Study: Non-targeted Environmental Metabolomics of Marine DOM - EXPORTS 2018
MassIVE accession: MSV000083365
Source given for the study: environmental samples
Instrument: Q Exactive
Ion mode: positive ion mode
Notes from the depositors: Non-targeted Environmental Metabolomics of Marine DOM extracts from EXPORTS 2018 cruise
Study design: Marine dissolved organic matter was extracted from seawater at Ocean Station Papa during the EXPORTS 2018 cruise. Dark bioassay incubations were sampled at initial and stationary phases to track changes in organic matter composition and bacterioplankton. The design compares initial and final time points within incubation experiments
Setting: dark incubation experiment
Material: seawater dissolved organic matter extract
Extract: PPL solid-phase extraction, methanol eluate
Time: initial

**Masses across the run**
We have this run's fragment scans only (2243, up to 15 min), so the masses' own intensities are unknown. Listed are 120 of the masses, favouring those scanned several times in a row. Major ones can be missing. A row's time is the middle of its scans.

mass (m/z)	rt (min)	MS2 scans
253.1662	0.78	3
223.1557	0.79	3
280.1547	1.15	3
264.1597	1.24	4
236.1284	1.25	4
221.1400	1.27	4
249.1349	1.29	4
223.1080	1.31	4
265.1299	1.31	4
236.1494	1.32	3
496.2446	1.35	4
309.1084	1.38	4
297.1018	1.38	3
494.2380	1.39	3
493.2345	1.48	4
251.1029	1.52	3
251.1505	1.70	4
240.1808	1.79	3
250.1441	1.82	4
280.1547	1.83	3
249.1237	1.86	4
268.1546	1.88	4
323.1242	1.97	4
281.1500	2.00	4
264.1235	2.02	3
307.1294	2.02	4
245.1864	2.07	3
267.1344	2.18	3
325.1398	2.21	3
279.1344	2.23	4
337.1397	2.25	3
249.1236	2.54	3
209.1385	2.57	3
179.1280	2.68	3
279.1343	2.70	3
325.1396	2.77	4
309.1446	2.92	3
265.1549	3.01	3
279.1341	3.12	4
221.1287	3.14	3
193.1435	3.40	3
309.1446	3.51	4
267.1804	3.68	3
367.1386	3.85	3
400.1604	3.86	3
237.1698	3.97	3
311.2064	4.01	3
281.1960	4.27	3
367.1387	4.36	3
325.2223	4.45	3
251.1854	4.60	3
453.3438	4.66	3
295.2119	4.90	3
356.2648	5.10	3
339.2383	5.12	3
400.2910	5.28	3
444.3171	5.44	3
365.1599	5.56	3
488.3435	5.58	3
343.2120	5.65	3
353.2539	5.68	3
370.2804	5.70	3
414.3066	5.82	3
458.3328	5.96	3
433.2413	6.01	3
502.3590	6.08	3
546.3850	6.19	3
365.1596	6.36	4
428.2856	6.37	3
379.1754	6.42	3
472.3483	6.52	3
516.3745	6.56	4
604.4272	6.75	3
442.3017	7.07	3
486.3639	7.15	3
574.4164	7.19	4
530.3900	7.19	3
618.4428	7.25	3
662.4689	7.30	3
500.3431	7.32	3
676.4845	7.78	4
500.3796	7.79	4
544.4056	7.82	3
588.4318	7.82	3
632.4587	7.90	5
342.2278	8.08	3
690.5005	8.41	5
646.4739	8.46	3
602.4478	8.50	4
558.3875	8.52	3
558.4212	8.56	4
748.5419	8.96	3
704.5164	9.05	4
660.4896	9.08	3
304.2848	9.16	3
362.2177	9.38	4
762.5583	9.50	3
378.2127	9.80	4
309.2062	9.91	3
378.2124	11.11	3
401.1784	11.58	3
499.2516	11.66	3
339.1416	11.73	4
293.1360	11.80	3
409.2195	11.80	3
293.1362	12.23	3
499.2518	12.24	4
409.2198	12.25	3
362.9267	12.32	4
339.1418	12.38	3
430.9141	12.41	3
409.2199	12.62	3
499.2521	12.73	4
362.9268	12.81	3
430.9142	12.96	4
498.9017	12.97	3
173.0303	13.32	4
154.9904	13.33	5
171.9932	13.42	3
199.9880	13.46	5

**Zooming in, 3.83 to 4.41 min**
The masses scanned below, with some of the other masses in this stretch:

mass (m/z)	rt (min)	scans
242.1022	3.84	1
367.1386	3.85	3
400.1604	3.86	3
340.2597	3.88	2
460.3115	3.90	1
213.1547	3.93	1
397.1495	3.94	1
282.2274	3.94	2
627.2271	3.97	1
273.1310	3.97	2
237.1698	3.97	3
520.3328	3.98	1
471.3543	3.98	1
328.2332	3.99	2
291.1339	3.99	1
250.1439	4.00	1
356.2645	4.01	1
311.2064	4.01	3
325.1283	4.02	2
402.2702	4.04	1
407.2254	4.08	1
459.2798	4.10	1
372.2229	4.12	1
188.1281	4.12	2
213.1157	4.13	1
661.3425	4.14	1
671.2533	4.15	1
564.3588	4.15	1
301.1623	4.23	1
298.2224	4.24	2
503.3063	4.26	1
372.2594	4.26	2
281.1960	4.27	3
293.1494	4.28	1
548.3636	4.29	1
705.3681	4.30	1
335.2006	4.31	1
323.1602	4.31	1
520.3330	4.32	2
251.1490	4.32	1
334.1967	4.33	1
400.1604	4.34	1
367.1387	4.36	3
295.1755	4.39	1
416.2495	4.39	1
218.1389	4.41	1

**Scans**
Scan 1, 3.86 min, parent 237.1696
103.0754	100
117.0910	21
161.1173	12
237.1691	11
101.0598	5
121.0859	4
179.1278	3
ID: The ion is C11H25O5+. (p = 1.00). Likely class: Organooxygen compounds.
Peaks:
- 237.1691 precursor
- 161.1173 C8H17O3+ loss of C3H8O2
- 117.0910 C6H13O2+
- 103.0754 C5H11O2+
- 101.0598 C5H9O2+

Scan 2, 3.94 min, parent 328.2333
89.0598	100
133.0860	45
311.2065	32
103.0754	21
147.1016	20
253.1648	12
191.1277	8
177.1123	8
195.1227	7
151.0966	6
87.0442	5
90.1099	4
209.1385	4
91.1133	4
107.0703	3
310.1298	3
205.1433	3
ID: C14H34NO7+; most likely C14H30O7 as [M+NH4]+. No structure assigned. (p = 1.00). Likely class: Organooxygen compounds.
Chance of each structure for C14H30O7 [M+NH4]+:
- OCCCOCCOCCOCCOCCOCCCO (10%)
- OCCCOCCCOCCOCCOCCOCCO (in silico) (5%)
- CC(O)COC(C)COCCOCCOCCOCCO (in silico) (4%)
- none of these (81%)
Peaks:
- 311.2065 C14H31O7+ loss of NH3
- 253.1648 C11H25O6+ loss of C3H9NO
- 195.1227 C8H19O5+
- 177.1123 C8H17O4+
- 151.0966 C6H15O4+
- 147.1016 C7H15O3+
- 133.0860 C6H13O3+
- 103.0754 C5H11O2+
- 89.0598 C4H9O2+
- 87.0442 C4H7O2+

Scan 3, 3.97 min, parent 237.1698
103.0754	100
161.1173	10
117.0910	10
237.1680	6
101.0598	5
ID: The ion is C11H25O5+. (p = 1.00). Likely class: Organooxygen compounds.
Peaks:
- 237.1680 precursor
- 161.1173 C8H17O3+ loss of C3H8O2
- 117.0910 C6H13O2+
- 103.0754 C5H11O2+
- 101.0598 C5H9O2+

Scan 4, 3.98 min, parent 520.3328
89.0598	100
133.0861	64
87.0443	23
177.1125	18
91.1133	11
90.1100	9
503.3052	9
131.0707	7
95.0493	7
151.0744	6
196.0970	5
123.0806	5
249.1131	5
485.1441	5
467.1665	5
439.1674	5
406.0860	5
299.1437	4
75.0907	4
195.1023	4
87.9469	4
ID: [M+NH4]+ of C22H46O12. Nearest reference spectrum undecaethylene glycol, O(CCOCCOCCOCCOCCO)CCOCCOCCOCCOCCOCCO; the fit is partial, so an isomer is as likely. Belongs to Organooxygen compounds.
Peaks:
- 503.3052 C22H47O12+ loss of NH3
- 177.1125 C8H17O4+
- 133.0861 C6H13O3+
- 131.0707 C6H11O3+
- 89.0598 C4H9O2+
- 87.0443 C4H7O2+

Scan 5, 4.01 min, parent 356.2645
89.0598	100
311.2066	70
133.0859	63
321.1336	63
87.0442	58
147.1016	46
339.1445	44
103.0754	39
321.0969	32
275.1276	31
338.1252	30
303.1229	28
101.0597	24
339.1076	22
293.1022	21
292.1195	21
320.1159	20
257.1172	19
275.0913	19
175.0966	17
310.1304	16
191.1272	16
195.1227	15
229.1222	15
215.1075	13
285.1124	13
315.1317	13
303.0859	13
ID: C16H38NO7+; most likely C16H34O7 as [M+NH4]+. No structure assigned.

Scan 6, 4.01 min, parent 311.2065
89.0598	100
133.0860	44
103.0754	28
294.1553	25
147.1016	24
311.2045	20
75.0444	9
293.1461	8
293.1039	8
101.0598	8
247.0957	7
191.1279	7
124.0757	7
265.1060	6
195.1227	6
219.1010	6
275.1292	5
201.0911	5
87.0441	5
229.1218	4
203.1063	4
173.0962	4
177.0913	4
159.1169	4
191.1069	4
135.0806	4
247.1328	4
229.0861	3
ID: Appears at about the same time as scan 2, and together they fit one molecule, C14H30O7, as [M+NH4]+ there and [M+H]+ here. That would make the ion C14H31O7+.
Peaks:
- 311.2045 precursor
- 195.1227 C8H19O5+
- 191.1279 C9H19O4+
- 147.1016 C7H15O3+
- 133.0860 C6H13O3+
- 103.0754 C5H11O2+
- 101.0598 C5H9O2+
- 89.0598 C4H9O2+
- 87.0441 C4H7O2+
- 75.0444 C3H7O2+

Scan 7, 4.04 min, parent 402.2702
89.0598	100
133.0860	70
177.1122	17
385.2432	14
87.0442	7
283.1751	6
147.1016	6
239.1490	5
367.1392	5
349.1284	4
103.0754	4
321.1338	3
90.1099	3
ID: C17H40NO9+; most likely C17H36O9 as [M+NH4]+. No structure assigned. (p = 0.99). Likely class: Organooxygen compounds.
Peaks:
- 385.2432 C17H37O9+ loss of NH3
- 283.1751 C12H27O7+
- 239.1490 C10H23O6+
- 177.1122 C8H17O4+
- 147.1016 C7H15O3+
- 133.0860 C6H13O3+
- 89.0598 C4H9O2+
- 87.0442 C4H7O2+

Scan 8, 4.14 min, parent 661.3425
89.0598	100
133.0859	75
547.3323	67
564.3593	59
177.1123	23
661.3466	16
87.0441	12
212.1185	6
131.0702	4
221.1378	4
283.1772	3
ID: Tentative composition C24H57N2O16S+. This ion alone may not settle the call. (p = 0.78).
Peaks:
- 661.3466 precursor
- 177.1123 C8H17O4+
- 133.0859 C6H13O3+
- 131.0702 C6H11O3+
- 89.0598 C4H9O2+
- 87.0441 C4H7O2+

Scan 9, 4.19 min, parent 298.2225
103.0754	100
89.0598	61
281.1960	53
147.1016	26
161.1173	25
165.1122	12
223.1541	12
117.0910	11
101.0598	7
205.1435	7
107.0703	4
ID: C13H32NO6+; most likely C13H28O6 as [M+NH4]+. No structure assigned. (p = 0.99). Likely class: Organooxygen compounds.
Chance of each structure for C13H28O6 [M+NH4]+:
- OCCCOCCCOCCCOCCOCCO (in silico) (9%)
- OCCCOCC(COCCCO)COCCCO (3%)
- COCCOCCCOCCOCCOCCOC (in silico) (3%)
- OCCCOCCCOCCOCCOCCCO (in silico) (3%)
- none of these (82%)
Peaks:
- 281.1960 C13H29O6+ loss of NH3
- 223.1541 C10H23O5+ loss of C3H9NO
- 205.1435 C10H21O4+
- 165.1122 C7H17O4+
- 161.1173 C8H17O3+
- 147.1016 C7H15O3+
- 117.0910 C6H13O2+
- 107.0703 C4H11O3+
- 103.0754 C5H11O2+
- 101.0598 C5H9O2+
- 89.0598 C4H9O2+

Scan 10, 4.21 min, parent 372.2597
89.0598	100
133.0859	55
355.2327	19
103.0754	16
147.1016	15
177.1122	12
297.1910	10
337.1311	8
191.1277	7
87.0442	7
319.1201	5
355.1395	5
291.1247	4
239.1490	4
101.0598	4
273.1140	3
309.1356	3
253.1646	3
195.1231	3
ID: C16H38NO8+; most likely C16H34O8 as [M+NH4]+. No structure assigned. (p = 0.97). Likely class: Organooxygen compounds.
Chance of each structure for C16H34O8 [M+NH4]+:
- CC(CO)OCC(C)OCCOCCOCCOCCOCCO (in silico) (10%)
- CC(O)COC(C)COCCOCCOCCOCCOCCO (in silico) (6%)
- none of these (84%)
Peaks:
- 355.2327 C16H35O8+ loss of NH3
- 297.1910 C13H29O7+ loss of C3H9NO
- 191.1277 C9H19O4+
- 177.1122 C8H17O4+
- 147.1016 C7H15O3+
- 133.0859 C6H13O3+
- 103.0754 C5H11O2+
- 89.0598 C4H9O2+
- 87.0442 C4H7O2+

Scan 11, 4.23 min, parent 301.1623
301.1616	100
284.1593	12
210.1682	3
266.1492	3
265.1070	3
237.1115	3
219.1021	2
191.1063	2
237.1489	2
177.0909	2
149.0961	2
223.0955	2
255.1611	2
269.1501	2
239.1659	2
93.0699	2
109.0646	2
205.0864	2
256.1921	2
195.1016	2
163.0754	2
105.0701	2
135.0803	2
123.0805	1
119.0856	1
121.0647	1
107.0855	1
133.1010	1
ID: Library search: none. No formula scored well. Fragments with one fitting formula: 149.0961 C10H13O+, 135.0803 C9H11O+, 133.1010 C10H13+, 123.0805 C8H11O+, 121.0647 C8H9O+, 119.0856 C9H11+, 109.0646 C7H9O+, 107.0855 C8H11+, 105.0701 C8H9+, 93.0699 C7H9+.

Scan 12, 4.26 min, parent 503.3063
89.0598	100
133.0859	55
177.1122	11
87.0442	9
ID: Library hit: undecaethylene glycol; C22H46O12; [M+H]+; OCCOCCOCCOCCOCCOCCOCCOCCOCCOCCOCCO. Compound class: Organic oxygen compounds / Organooxygen compounds.
Peaks:
- 177.1122 C8H17O4+ from *CCOCCOCCOCCO
- 133.0859 C6H13O3+ from *CCOCCOCCO
- 89.0598 C4H9O2+ from *CCOCCO
- 87.0442 C4H7O2+

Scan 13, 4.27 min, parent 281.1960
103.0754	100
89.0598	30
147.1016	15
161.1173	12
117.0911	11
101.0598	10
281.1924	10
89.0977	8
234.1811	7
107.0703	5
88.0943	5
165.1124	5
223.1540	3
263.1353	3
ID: Elutes with scan 9, and together they fit one molecule, C13H28O6, as [M+NH4]+ there and [M+H]+ here. The ion is then C13H29O6+.
Peaks:
- 165.1124 C7H17O4+
- 161.1173 C8H17O3+
- 147.1016 C7H15O3+
- 117.0911 C6H13O2+
- 107.0703 C4H11O3+
- 103.0754 C5H11O2+
- 101.0598 C5H9O2+
- 89.0598 C4H9O2+

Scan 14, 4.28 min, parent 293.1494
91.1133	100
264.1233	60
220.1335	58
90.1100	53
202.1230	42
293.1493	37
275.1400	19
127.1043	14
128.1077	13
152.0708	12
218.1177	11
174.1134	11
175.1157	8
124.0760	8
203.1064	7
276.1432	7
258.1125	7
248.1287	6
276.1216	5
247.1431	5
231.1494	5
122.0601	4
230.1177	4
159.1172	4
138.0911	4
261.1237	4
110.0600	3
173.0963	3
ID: C15H21N2O4+; most likely C15H20N2O4 as [M+H]+. No structure assigned. This scan alone may not settle the call. (p = 0.81).
Peaks:
- 293.1493 precursor
- 275.1400 C15H19N2O3+ loss of H2O
- 264.1233 C14H18NO4+ loss of CH3N
- 258.1125 C15H16NO3+ loss of H2O + NH3
- 248.1287 C14H18NO3+ loss of CH3NO
- 231.1494 C14H19N2O+ loss of CH2O3
- 230.1177 C14H16NO2+ loss of CH5NO2
- 220.1335 C13H18NO2+ loss of C2H3NO2
- 218.1177 C13H16NO2+ loss of C2H5NO2
- 203.1064 C13H15O2+ loss of C2H6N2O2
- 202.1230 C13H16NO+ loss of C2H5NO3
- 174.1134 C8H16NO3+
- 159.1172 C12H15+
- 152.0708 C8H10NO2+
- 128.1077 C7H14NO+
- 124.0760 C7H10NO+
- 122.0601 C7H8NO+

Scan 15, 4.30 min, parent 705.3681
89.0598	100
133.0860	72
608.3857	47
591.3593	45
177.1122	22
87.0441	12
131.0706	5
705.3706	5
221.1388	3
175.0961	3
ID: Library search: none. No formula scored well. Fragments with one fitting formula: 133.0860 C6H13O3+, 89.0598 C4H9O2+, 87.0441 C4H7O2+. Commonly read as 133.0860 (polyethylene glycol unit), 89.0598 (polyethylene glycol unit), though other structures fit.

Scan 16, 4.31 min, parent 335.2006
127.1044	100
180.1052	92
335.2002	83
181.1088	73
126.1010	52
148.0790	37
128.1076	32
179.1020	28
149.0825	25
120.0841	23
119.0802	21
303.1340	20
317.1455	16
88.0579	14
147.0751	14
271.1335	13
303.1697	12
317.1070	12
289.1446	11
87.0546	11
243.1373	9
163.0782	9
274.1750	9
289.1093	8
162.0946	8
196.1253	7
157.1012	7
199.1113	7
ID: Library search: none. No formula scored well. Fragments with one fitting formula: 157.1012 C12H13+, 149.0825 C7H9N4+.

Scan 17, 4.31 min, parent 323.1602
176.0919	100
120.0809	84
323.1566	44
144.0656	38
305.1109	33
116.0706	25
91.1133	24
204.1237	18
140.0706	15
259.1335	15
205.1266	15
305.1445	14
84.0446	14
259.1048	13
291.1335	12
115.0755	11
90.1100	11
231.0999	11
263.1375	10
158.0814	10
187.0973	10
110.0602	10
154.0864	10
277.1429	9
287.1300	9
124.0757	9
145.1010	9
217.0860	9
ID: Tentatively COC(=O)CCC(NC(=O)C(N)Cc1ccccc1)C(=O)OC or a related isomer (C16H22N2O5, [M+H]+). (p = 0.67). Likely class: Carboxylic acids and derivatives.
Peaks:
- 323.1566 precursor
- 291.1335 C15H19N2O4+ loss of CH4O
- 217.0860 C13H13O3+
- 204.1237 C9H18NO4+
- 187.0973 C9H15O4+
- 176.0919 C7H14NO4+
- 158.0814 C7H12NO3+
- 154.0864 C8H12NO2+
- 145.1010 C11H13+
- 144.0656 C6H10NO3+
- 140.0706 C7H10NO2+
- 124.0757 C7H10NO+
- 120.0809 C8H10N+
- 116.0706 C5H10NO2+
- 115.0755 C6H11O2+
- 110.0602 C6H8NO+
- 84.0446 C4H6NO+

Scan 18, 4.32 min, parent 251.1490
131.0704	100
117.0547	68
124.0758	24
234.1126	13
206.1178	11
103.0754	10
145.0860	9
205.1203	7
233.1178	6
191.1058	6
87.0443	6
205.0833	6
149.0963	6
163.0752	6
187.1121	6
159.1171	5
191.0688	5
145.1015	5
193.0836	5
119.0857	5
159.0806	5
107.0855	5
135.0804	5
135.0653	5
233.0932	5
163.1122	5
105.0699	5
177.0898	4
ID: C11H23O6+; most likely C11H22O6 as [M+H]+. No structure assigned. (p = 0.97).
Peaks:
- 163.0752 C10H11O2+
- 149.0963 C10H13O+
- 145.0860 C7H13O3+
- 135.0804 C9H11O+
- 135.0653 C5H11O4+
- 131.0704 C6H11O3+
- 119.0857 C9H11+
- 117.0547 C5H9O3+
- 107.0855 C8H11+
- 105.0699 C8H9+
- 103.0754 C5H11O2+
- 87.0443 C4H7O2+

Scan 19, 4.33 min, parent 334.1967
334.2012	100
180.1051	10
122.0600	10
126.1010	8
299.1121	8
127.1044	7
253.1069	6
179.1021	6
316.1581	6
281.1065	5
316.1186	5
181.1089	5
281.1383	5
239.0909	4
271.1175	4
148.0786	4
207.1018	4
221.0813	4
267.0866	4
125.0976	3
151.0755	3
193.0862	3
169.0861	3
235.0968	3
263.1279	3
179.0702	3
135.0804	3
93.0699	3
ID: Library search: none. No formula scored well. Fragments with one fitting formula: 135.0804 C9H11O+, 122.0600 C7H8NO+, 93.0699 C7H9+.

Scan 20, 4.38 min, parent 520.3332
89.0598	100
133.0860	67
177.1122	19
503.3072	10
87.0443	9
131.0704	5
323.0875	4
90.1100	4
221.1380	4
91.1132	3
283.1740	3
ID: Elutes with scan 12, and the two masses fit one molecule, C22H46O12, as [M+H]+ there and [M+NH4]+ here. Formula C22H46O12, ion [M+NH4]+. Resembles undecaethylene glycol (OCCOCCOCCOCCOCCOCCOCCOCCOCCOCCOCCO) but not peak for peak; possibly an isomer. Class: Organooxygen compounds.
Peaks:
- 503.3072 C22H47O12+ loss of NH3
- 221.1380 C10H21O5+
- 177.1122 C8H17O4+
- 133.0860 C6H13O3+
- 131.0704 C6H11O3+
- 89.0598 C4H9O2+
- 87.0443 C4H7O2+

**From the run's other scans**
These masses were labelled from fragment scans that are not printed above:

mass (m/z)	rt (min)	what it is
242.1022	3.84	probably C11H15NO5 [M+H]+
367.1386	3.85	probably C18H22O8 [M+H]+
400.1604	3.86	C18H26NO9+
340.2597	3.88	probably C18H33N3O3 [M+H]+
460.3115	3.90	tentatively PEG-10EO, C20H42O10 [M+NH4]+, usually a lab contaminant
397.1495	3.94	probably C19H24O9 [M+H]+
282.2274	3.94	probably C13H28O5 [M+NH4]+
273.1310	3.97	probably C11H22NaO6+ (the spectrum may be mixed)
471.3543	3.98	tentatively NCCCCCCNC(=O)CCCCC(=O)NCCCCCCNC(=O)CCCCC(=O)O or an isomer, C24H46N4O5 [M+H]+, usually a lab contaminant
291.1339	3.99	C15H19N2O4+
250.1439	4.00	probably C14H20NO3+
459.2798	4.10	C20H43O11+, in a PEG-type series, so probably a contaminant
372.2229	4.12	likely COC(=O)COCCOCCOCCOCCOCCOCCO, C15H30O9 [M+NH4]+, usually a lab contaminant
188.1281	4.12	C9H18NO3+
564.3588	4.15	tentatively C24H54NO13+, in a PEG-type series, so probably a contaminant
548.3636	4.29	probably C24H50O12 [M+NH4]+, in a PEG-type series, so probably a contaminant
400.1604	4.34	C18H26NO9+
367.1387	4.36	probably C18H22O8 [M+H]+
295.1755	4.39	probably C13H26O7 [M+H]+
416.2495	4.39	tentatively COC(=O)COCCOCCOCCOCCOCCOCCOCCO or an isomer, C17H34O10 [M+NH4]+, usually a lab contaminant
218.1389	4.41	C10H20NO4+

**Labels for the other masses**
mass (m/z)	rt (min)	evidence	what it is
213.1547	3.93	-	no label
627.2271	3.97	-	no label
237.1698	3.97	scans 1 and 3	C11H25O5+
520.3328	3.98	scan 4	tentatively undecaethylene glycol or an isomer, C22H46O12 [M+NH4]+, usually a lab contaminant
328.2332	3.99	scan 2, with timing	probably [M+NH4]+ of the molecule that gives 311.2064 (C14H30O7)
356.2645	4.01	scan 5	probably C16H34O7 [M+NH4]+
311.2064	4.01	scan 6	probably C14H30O7 [M+H]+
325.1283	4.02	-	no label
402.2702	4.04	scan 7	probably C17H36O9 [M+NH4]+
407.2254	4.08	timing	probably [M+Na]+ of the molecule that gives 402.2702 (C17H36O9)
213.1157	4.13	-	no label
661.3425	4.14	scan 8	tentatively C24H57N2O16S+
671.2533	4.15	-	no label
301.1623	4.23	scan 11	no label
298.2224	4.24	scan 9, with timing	probably [M+NH4]+ of the molecule that gives 281.1960 (C13H28O6)
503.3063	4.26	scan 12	putatively undecaethylene glycol, C22H46O12 [M+H]+, usually a lab contaminant
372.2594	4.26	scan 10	probably C16H34O8 [M+NH4]+, in a PEG-type series, so probably a contaminant
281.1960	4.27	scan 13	probably C13H28O6 [M+H]+
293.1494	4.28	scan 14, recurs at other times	probably C15H20N2O4 [M+H]+ (perhaps background, or a peak's tail)
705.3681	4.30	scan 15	no label
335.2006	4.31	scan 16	no label
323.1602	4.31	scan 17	tentatively COC(=O)CCC(NC(=O)C(N)Cc1ccccc1)C(=O)OC or an isomer, C16H22N2O5 [M+H]+
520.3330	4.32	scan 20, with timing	probably [M+NH4]+ of the molecule that gives 503.3063 (putatively undecaethylene glycol), usually a lab contaminant
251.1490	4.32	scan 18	probably C11H22O6 [M+H]+
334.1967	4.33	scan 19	no label

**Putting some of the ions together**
- At 4.01 min, 2 masses probably come from one molecule, C14H30O7: 311.2064 [M+H]+ and 328.2332 [M+NH4]+.
- At 4.04 min, 2 masses probably come from one molecule, C17H36O9: 402.2702 [M+NH4]+ and 407.2254 [M+Na]+.
- At 4.26 min, 2 masses probably come from one molecule, putatively undecaethylene glycol (C22H46O12), usually a lab contaminant: 503.3063 [M+H]+ and 520.3330 [M+NH4]+.
- At 4.27 min, 2 masses probably come from one molecule, C13H28O6: 281.1960 [M+H]+ and 298.2224 [M+NH4]+.